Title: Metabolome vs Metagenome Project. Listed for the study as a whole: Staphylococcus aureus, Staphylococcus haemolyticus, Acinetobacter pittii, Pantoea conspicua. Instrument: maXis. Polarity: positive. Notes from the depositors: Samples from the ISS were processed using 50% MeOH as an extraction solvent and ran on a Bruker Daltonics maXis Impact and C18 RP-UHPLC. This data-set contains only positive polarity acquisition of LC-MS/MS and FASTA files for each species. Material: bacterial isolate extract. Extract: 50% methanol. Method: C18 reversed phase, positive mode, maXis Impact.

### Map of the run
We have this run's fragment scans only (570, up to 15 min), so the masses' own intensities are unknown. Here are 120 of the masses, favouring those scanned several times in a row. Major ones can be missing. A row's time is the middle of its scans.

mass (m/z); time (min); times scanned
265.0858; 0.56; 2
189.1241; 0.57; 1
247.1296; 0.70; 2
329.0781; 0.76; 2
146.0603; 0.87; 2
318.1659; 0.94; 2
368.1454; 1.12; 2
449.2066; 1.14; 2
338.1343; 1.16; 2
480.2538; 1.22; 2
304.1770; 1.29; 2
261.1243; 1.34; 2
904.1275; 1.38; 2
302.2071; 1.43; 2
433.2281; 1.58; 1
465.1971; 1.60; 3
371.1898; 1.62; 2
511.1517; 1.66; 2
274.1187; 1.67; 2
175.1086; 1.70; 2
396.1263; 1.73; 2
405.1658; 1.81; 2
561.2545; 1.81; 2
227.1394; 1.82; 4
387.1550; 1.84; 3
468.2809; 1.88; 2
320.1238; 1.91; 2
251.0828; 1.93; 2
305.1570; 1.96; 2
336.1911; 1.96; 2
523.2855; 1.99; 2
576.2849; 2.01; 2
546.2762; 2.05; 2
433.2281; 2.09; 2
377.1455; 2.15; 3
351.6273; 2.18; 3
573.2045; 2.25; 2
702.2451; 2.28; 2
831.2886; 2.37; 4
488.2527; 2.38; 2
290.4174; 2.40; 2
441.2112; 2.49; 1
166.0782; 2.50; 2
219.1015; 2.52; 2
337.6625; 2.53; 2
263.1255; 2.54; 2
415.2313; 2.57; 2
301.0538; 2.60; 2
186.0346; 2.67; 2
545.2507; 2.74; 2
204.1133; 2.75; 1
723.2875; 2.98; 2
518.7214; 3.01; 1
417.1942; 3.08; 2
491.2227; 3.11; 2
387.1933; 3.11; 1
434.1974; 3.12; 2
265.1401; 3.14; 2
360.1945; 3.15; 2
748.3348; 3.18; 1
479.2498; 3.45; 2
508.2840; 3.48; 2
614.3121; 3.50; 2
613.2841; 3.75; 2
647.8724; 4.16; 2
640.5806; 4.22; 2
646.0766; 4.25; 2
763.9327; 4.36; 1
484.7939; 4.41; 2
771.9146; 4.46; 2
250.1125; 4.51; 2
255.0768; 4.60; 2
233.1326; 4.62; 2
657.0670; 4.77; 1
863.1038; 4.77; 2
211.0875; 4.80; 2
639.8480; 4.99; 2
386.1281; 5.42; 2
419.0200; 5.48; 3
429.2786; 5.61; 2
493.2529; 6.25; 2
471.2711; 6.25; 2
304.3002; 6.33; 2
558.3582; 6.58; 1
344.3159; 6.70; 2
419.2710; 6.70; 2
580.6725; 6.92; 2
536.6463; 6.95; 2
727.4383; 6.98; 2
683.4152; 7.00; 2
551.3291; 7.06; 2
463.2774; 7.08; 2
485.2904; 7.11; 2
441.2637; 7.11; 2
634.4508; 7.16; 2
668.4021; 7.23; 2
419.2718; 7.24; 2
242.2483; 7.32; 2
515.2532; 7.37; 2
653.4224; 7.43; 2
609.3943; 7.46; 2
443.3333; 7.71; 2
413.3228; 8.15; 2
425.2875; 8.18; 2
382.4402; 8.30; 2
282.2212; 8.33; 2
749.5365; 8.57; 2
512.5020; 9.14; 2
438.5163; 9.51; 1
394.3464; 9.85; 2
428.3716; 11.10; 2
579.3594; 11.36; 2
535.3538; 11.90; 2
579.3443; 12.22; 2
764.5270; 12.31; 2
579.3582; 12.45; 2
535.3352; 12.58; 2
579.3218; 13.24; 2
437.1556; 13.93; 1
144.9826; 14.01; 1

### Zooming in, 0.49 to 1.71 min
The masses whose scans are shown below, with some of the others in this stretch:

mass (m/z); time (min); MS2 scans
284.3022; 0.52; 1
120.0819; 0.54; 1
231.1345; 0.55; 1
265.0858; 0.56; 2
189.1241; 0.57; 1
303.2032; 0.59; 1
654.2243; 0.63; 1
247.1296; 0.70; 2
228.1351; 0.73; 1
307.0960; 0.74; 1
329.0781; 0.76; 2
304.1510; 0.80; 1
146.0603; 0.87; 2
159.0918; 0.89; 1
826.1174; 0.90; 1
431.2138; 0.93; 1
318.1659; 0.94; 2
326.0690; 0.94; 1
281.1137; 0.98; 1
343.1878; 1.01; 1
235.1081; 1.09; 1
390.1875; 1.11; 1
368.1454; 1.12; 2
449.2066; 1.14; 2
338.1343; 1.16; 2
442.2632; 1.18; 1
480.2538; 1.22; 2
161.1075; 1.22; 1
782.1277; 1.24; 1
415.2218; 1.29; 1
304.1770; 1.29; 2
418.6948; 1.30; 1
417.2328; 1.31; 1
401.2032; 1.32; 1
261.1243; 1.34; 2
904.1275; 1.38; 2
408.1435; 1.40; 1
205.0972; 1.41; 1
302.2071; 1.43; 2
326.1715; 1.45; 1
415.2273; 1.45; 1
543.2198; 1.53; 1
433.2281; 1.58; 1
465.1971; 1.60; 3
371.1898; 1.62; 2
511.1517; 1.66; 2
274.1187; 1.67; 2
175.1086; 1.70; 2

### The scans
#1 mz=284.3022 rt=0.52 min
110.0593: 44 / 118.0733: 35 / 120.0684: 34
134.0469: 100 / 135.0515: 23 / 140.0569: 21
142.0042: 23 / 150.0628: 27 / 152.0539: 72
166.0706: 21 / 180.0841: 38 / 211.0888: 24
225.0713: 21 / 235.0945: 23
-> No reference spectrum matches. Formula: undetermined.

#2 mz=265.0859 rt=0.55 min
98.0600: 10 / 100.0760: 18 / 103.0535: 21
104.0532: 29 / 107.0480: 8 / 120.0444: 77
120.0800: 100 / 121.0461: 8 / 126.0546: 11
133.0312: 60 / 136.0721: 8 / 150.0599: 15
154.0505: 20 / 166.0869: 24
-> Tentative composition C9H17N2O5S+. This spectrum alone may not be enough to confirm it.

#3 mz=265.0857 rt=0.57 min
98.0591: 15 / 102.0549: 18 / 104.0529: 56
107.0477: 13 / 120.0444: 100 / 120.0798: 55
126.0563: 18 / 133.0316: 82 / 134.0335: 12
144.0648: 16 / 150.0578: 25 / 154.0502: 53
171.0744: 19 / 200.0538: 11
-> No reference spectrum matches. Ranked ion formulas (unconfirmed): C9H17N2O5S+, score 0.34. Fragments with one fitting formula: 144.0648 C6H10NO3+, 120.0798 C8H10N+, 102.0549 C4H8NO2+. Often a marker: 120.0798 (phenylalanine immonium); isomers are possible.

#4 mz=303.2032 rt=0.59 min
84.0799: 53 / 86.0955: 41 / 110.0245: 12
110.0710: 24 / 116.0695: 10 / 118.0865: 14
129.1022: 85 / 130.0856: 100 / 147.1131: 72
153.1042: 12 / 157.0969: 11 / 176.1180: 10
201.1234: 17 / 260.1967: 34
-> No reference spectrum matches. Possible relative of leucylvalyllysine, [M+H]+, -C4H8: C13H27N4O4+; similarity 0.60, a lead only. Ranked ion formulas (unconfirmed): C13H27N4O4+, score 0.19. Losses from the precursor: HNCO to 260.1967. Fragments with one fitting formula: 118.0865 C5H12NO2+, 116.0695 C5H10NO2+, 110.0245 C5H4NO2+, 86.0955 C5H12N+, 84.0799 C5H10N+. Often a marker: 86.0955 (leucine or isoleucine immonium), 84.0799 (lysine or pipecolate immonium); isomers are possible.

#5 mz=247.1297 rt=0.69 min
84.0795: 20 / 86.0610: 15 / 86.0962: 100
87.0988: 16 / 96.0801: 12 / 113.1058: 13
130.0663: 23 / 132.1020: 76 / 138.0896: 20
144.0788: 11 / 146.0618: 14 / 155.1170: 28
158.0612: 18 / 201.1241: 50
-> Assigned product ions: 132.1020 C6H14NO2+, 86.0962 C5H12N+. C10H19N2O5+; most likely C10H18N2O5 as [M+H]+. No structure assigned.

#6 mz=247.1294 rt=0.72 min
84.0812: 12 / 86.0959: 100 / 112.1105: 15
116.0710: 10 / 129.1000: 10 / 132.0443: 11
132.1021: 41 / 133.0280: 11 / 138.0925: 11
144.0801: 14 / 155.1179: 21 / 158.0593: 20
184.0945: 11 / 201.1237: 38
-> Assigned ions: 132.1021 C6H14NO2+, 86.0959 C5H12N+. Tentative composition C10H19N2O5+.
Chance of each structure for C10H18N2O5 [M+H]+: beta-Aspartylleucine, CC(C)CC(NC(=O)CC(N)C(=O)O)C(=O)O (14%); Asp-Ile, CCC(C)C(NC(=O)C(N)CC(=O)O)C(=O)O (9%); aspartylleucine, CC(C)CC(NC(=O)C(N)CC(=O)O)C(=O)O (6%); Leu-Asp, CC(C)CC(N)C(=O)NC(CC(=O)O)C(=O)O (5%); beta-Asp-Ile, CCC(C)C(NC(=O)CC(N)C(=O)O)C(=O)O (4%); none of these (62%)

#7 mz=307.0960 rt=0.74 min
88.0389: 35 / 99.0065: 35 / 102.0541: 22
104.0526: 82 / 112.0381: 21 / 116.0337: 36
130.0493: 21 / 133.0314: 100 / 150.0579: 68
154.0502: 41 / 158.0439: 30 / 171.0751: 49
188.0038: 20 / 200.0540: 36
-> Peaks explained: 133.0314 C5H9O2S+, 104.0526 C4H10NS+. C11H19N2O6S+; most likely C11H18N2O6S as [M+H]+. No structure assigned.
Chance of each structure for C11H18N2O6S [M+H]+: CSCCC(NC(=O)C(CC(=O)O)NC(C)=O)C(=O)O (21%); CSCCC(NC(=O)CCC(=O)NCC(=O)O)C(=O)O (in silico) (4%); none of these (75%)

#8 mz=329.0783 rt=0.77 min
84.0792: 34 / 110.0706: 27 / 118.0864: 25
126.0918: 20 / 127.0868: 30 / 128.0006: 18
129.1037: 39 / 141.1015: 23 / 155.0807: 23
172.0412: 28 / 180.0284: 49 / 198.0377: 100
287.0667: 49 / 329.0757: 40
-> Elutes with scan 7, and the two masses fit one molecule, C11H18N2O6S, as [M+H]+ there and [M+Na]+ here. The ion is then C11H18N2NaO6S+.

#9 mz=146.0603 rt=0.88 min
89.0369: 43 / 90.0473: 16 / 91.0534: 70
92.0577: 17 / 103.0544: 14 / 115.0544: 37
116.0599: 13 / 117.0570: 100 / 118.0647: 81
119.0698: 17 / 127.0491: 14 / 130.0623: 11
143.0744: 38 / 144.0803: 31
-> Fragments: 118.0647 C8H8N+, 103.0544 C8H7+, 91.0534 C7H7+. Composition C9H8NO+; not identified further.

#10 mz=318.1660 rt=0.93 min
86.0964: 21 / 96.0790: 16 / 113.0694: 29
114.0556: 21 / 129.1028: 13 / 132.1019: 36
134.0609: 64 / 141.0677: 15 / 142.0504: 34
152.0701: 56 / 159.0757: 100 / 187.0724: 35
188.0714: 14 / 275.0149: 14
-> Fragment formulas: 159.0757 C6H11N2O3+, 152.0701 C8H10NO2+, 134.0609 C8H8NO+. Tentative composition C13H24N3O6+.
Chance of each structure for C13H23N3O6 [M+H]+: Gly-Glu-Leu, CC(C)CC(NC(=O)C(CCC(=O)O)NC(=O)CN)C(=O)O (14%); Gly-Glu-Ile, CCC(C)C(NC(=O)C(CCC(=O)O)NC(=O)CN)C(=O)O (10%); Asp-Ala-Ile, CCC(C)C(NC(=O)C(C)NC(=O)C(N)CC(=O)O)C(=O)O (9%); none of these (67%)

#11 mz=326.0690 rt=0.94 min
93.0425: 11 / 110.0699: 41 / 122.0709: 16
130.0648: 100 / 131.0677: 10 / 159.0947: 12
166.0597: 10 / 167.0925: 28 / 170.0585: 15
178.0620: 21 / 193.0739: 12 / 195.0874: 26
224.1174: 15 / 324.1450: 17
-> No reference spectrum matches. Formula: undetermined. Fragments with one fitting formula: 130.0648 C9H8N+, 122.0709 C6H8N3+. Often a marker: 130.0648 (indole methylene); isomers are possible.

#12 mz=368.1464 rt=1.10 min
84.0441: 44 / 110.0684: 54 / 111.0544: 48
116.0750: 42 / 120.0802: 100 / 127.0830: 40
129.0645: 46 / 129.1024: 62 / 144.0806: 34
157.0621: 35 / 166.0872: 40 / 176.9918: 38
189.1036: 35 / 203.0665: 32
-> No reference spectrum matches. Formula: undetermined. Fragments with one fitting formula: 144.0806 C10H10N+, 129.1024 C6H13N2O+, 120.0802 C8H10N+, 111.0544 C5H7N2O+, 84.0441 C4H6NO+. Often a marker: 120.0802 (phenylalanine immonium), 84.0441 (glutamate or glutamine fragment); isomers are possible.

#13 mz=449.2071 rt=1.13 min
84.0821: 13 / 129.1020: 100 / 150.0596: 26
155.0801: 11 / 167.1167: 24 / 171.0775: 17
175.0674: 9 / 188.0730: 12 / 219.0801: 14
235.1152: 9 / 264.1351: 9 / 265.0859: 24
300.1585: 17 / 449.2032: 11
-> Tentative composition C18H33N4O7S+. This scan alone may not settle the call.

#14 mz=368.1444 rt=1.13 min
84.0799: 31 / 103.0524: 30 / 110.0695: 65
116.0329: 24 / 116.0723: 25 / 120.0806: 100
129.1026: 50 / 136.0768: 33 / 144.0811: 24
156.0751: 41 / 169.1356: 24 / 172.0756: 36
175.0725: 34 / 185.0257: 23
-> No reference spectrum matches. Formula: undetermined. Fragments with one fitting formula: 144.0811 C10H10N+, 129.1026 C6H13N2O+, 120.0806 C8H10N+, 84.0799 C5H10N+. Often a marker: 120.0806 (phenylalanine immonium), 84.0799 (lysine or pipecolate immonium); isomers are possible.

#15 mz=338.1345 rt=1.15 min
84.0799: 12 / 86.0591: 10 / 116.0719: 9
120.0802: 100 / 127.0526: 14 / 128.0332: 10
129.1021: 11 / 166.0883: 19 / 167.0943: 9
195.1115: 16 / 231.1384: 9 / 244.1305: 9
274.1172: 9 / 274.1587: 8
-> Assigned product ions: 195.1115 C10H15N2O2+, 129.1021 C6H13N2O+, 120.0802 C8H10N+, 84.0799 C5H10N+. Tentative composition C15H20N3O6+.
Chance of each structure for C15H19N3O6 [M+H]+: Asp-Gly-Phe, NC(CC(=O)O)C(=O)NCC(=O)NC(Cc1ccccc1)C(=O)O (14%); Gly-Asp-Phe, NCC(=O)NC(CC(=O)O)C(=O)NC(Cc1ccccc1)C(=O)O (6%); Gly-Phe-Asp, NCC(=O)NC(Cc1ccccc1)C(=O)NC(CC(=O)O)C(=O)O (6%); Phe-Gly-Asp, NC(Cc1ccccc1)C(=O)NCC(=O)NC(CC(=O)O)C(=O)O (5%); none of these (69%)

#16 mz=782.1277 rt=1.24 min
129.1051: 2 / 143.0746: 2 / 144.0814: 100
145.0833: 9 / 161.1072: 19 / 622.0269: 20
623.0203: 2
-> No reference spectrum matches. Formula: undetermined. Fragments with one fitting formula: 161.1072 C10H13N2+, 144.0814 C10H10N+.

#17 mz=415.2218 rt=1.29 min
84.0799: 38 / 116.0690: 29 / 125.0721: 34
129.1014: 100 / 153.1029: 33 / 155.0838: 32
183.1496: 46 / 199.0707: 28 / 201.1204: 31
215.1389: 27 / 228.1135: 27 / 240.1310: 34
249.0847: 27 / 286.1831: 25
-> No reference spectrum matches. Formula: undetermined. Fragments with one fitting formula: 153.1029 C8H13N2O+, 84.0799 C5H10N+. Often a marker: 84.0799 (lysine or pipecolate immonium); isomers are possible.

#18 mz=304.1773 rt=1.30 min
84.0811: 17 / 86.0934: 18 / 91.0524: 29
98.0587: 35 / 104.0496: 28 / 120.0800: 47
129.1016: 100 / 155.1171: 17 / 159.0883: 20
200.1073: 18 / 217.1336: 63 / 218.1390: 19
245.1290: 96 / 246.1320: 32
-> Tentative composition C15H22N5O2+.
Chance of each structure for C15H21N5O2 [M+H]+: N=C(N)NCCCC1NC(=O)C(Cc2ccccc2)NC1=O (48%); none of these (52%)

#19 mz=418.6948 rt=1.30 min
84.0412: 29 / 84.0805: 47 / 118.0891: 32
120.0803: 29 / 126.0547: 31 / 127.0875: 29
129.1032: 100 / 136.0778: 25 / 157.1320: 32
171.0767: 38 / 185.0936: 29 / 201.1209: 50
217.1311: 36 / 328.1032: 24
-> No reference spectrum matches. Formula: undetermined. Fragments with one fitting formula: 120.0803 C8H10N+, 84.0805 C5H10N+. Often a marker: 120.0803 (phenylalanine immonium), 84.0805 (lysine or pipecolate immonium); isomers are possible.

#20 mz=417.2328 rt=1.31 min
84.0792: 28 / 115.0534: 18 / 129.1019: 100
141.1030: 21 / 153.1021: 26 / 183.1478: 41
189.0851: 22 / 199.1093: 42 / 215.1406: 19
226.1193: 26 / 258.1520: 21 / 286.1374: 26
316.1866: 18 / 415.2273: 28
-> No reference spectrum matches. Formula: undetermined. Fragments with one fitting formula: 141.1030 C7H13N2O+, 115.0534 C9H7+.

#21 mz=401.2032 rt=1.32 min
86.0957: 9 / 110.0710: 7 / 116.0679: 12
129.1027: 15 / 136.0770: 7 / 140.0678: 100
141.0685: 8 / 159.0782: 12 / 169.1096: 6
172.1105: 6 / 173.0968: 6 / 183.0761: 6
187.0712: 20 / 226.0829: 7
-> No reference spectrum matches. Formula: undetermined. Fragments with one fitting formula: 129.1027 C6H13N2O+, 86.0957 C5H12N+.

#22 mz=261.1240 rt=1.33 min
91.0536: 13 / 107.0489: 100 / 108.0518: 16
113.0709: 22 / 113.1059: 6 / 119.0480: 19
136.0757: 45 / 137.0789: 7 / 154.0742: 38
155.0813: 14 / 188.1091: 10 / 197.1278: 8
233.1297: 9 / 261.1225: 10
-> Marker ions: 136.0757 tyrosine immonium, 107.0489 hydroxybenzyl. C14H16N2O3, [M+H]+: cyclo(tyrosyl-prolyl) or an isomer (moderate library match). OC1=NC(Cc2ccc(O)cc2)C(=O)N2CCCC12

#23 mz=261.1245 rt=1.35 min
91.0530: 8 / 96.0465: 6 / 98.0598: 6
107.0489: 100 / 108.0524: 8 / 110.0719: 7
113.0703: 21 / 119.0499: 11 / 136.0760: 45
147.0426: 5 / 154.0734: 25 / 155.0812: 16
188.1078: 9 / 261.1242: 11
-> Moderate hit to cyclo(tyrosyl-prolyl), Oc1ccc(CC2N=C(O)C3CCCN3C2=O)cc1; C14H16N2O3 as [M+H]+. The formula is firmer than the structure.

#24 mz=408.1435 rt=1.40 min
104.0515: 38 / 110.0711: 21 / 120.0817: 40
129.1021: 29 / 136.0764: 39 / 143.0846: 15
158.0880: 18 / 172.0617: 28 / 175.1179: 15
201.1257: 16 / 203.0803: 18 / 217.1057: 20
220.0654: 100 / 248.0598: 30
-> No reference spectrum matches. Formula: undetermined. Fragments with one fitting formula: 143.0846 C11H11+, 136.0764 C8H10NO+. Often a marker: 136.0764 (tyrosine immonium); isomers are possible.

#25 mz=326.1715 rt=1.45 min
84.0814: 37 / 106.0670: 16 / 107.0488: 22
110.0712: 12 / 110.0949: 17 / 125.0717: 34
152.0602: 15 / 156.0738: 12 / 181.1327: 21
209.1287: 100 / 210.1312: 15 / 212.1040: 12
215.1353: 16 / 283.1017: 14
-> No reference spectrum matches. Ranked ion formulas (unconfirmed): C15H24N3O5+, score 0.08. Fragments with one fitting formula: 125.0717 C6H9N2O+, 84.0814 C5H10N+. Often a marker: 84.0814 (lysine or pipecolate immonium); isomers are possible.

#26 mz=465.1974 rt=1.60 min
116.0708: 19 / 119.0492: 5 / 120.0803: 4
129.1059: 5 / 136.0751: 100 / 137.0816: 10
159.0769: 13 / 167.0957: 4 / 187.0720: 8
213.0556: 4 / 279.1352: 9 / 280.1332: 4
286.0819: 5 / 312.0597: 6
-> C21H29N4O8+; most likely C21H28N4O8 as [M+H]+. No structure assigned.

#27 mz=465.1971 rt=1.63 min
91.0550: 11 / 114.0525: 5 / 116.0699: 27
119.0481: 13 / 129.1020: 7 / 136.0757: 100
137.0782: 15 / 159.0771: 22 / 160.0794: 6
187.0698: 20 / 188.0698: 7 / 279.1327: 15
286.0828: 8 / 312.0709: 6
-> C21H29N4O8+; most likely C21H28N4O8 as [M+H]+. No structure assigned.

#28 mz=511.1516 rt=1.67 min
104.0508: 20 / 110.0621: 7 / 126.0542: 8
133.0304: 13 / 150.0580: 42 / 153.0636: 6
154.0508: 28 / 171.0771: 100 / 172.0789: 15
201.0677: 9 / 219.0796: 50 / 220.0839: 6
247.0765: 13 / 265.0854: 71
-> C18H31N4O9S2+; most likely C18H30N4O9S2 as [M+H]+. No structure assigned.

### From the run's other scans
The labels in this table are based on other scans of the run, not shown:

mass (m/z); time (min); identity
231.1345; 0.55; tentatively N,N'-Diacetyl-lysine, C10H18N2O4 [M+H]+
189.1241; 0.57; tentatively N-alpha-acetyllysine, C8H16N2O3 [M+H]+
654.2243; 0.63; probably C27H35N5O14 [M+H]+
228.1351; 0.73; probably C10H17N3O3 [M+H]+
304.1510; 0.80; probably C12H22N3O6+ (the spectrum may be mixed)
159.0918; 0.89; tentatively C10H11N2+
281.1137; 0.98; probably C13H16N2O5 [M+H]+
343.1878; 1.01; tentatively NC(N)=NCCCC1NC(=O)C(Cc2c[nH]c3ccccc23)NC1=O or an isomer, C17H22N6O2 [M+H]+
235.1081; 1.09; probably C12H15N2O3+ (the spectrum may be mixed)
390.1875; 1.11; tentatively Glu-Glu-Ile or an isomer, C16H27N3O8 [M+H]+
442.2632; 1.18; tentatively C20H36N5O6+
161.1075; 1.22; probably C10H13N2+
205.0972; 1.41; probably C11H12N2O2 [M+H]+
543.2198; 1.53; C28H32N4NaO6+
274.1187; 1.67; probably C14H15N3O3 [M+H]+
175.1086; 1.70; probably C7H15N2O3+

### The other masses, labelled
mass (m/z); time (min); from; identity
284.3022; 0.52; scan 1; unlabelled
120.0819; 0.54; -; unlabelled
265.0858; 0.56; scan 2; tentatively C9H17N2O5S+
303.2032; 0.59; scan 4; unlabelled
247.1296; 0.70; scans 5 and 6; probably C10H18N2O5 [M+H]+
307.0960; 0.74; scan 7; probably C11H18N2O6S [M+H]+
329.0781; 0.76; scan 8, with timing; probably [M+Na]+ of the molecule that gives 307.0960 (C11H18N2O6S)
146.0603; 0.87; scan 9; C9H8NO+
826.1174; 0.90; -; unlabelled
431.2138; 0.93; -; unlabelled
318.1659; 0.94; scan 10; tentatively C13H24N3O6+
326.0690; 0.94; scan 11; unlabelled
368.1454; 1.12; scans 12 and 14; unlabelled
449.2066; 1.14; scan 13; tentatively C18H33N4O7S+
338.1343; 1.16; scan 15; tentatively C15H20N3O6+
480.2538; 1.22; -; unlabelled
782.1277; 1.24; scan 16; unlabelled
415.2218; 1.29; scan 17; unlabelled
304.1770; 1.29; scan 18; tentatively C15H22N5O2+
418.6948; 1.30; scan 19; unlabelled
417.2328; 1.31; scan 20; unlabelled
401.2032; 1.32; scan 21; unlabelled
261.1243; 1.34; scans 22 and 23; tentatively cyclo(tyrosyl-prolyl) or an isomer, C14H16N2O3 [M+H]+
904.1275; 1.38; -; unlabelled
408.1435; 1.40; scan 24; unlabelled
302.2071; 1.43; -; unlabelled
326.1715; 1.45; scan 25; unlabelled
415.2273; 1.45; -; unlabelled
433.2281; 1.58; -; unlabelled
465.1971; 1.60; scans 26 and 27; probably C21H28N4O8 [M+H]+
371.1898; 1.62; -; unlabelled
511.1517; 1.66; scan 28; probably C18H30N4O9S2 [M+H]+

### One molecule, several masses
- At 0.74 min, 2 masses probably come from one molecule, C11H18N2O6S: 307.0960 [M+H]+ and 329.0781 [M+Na]+.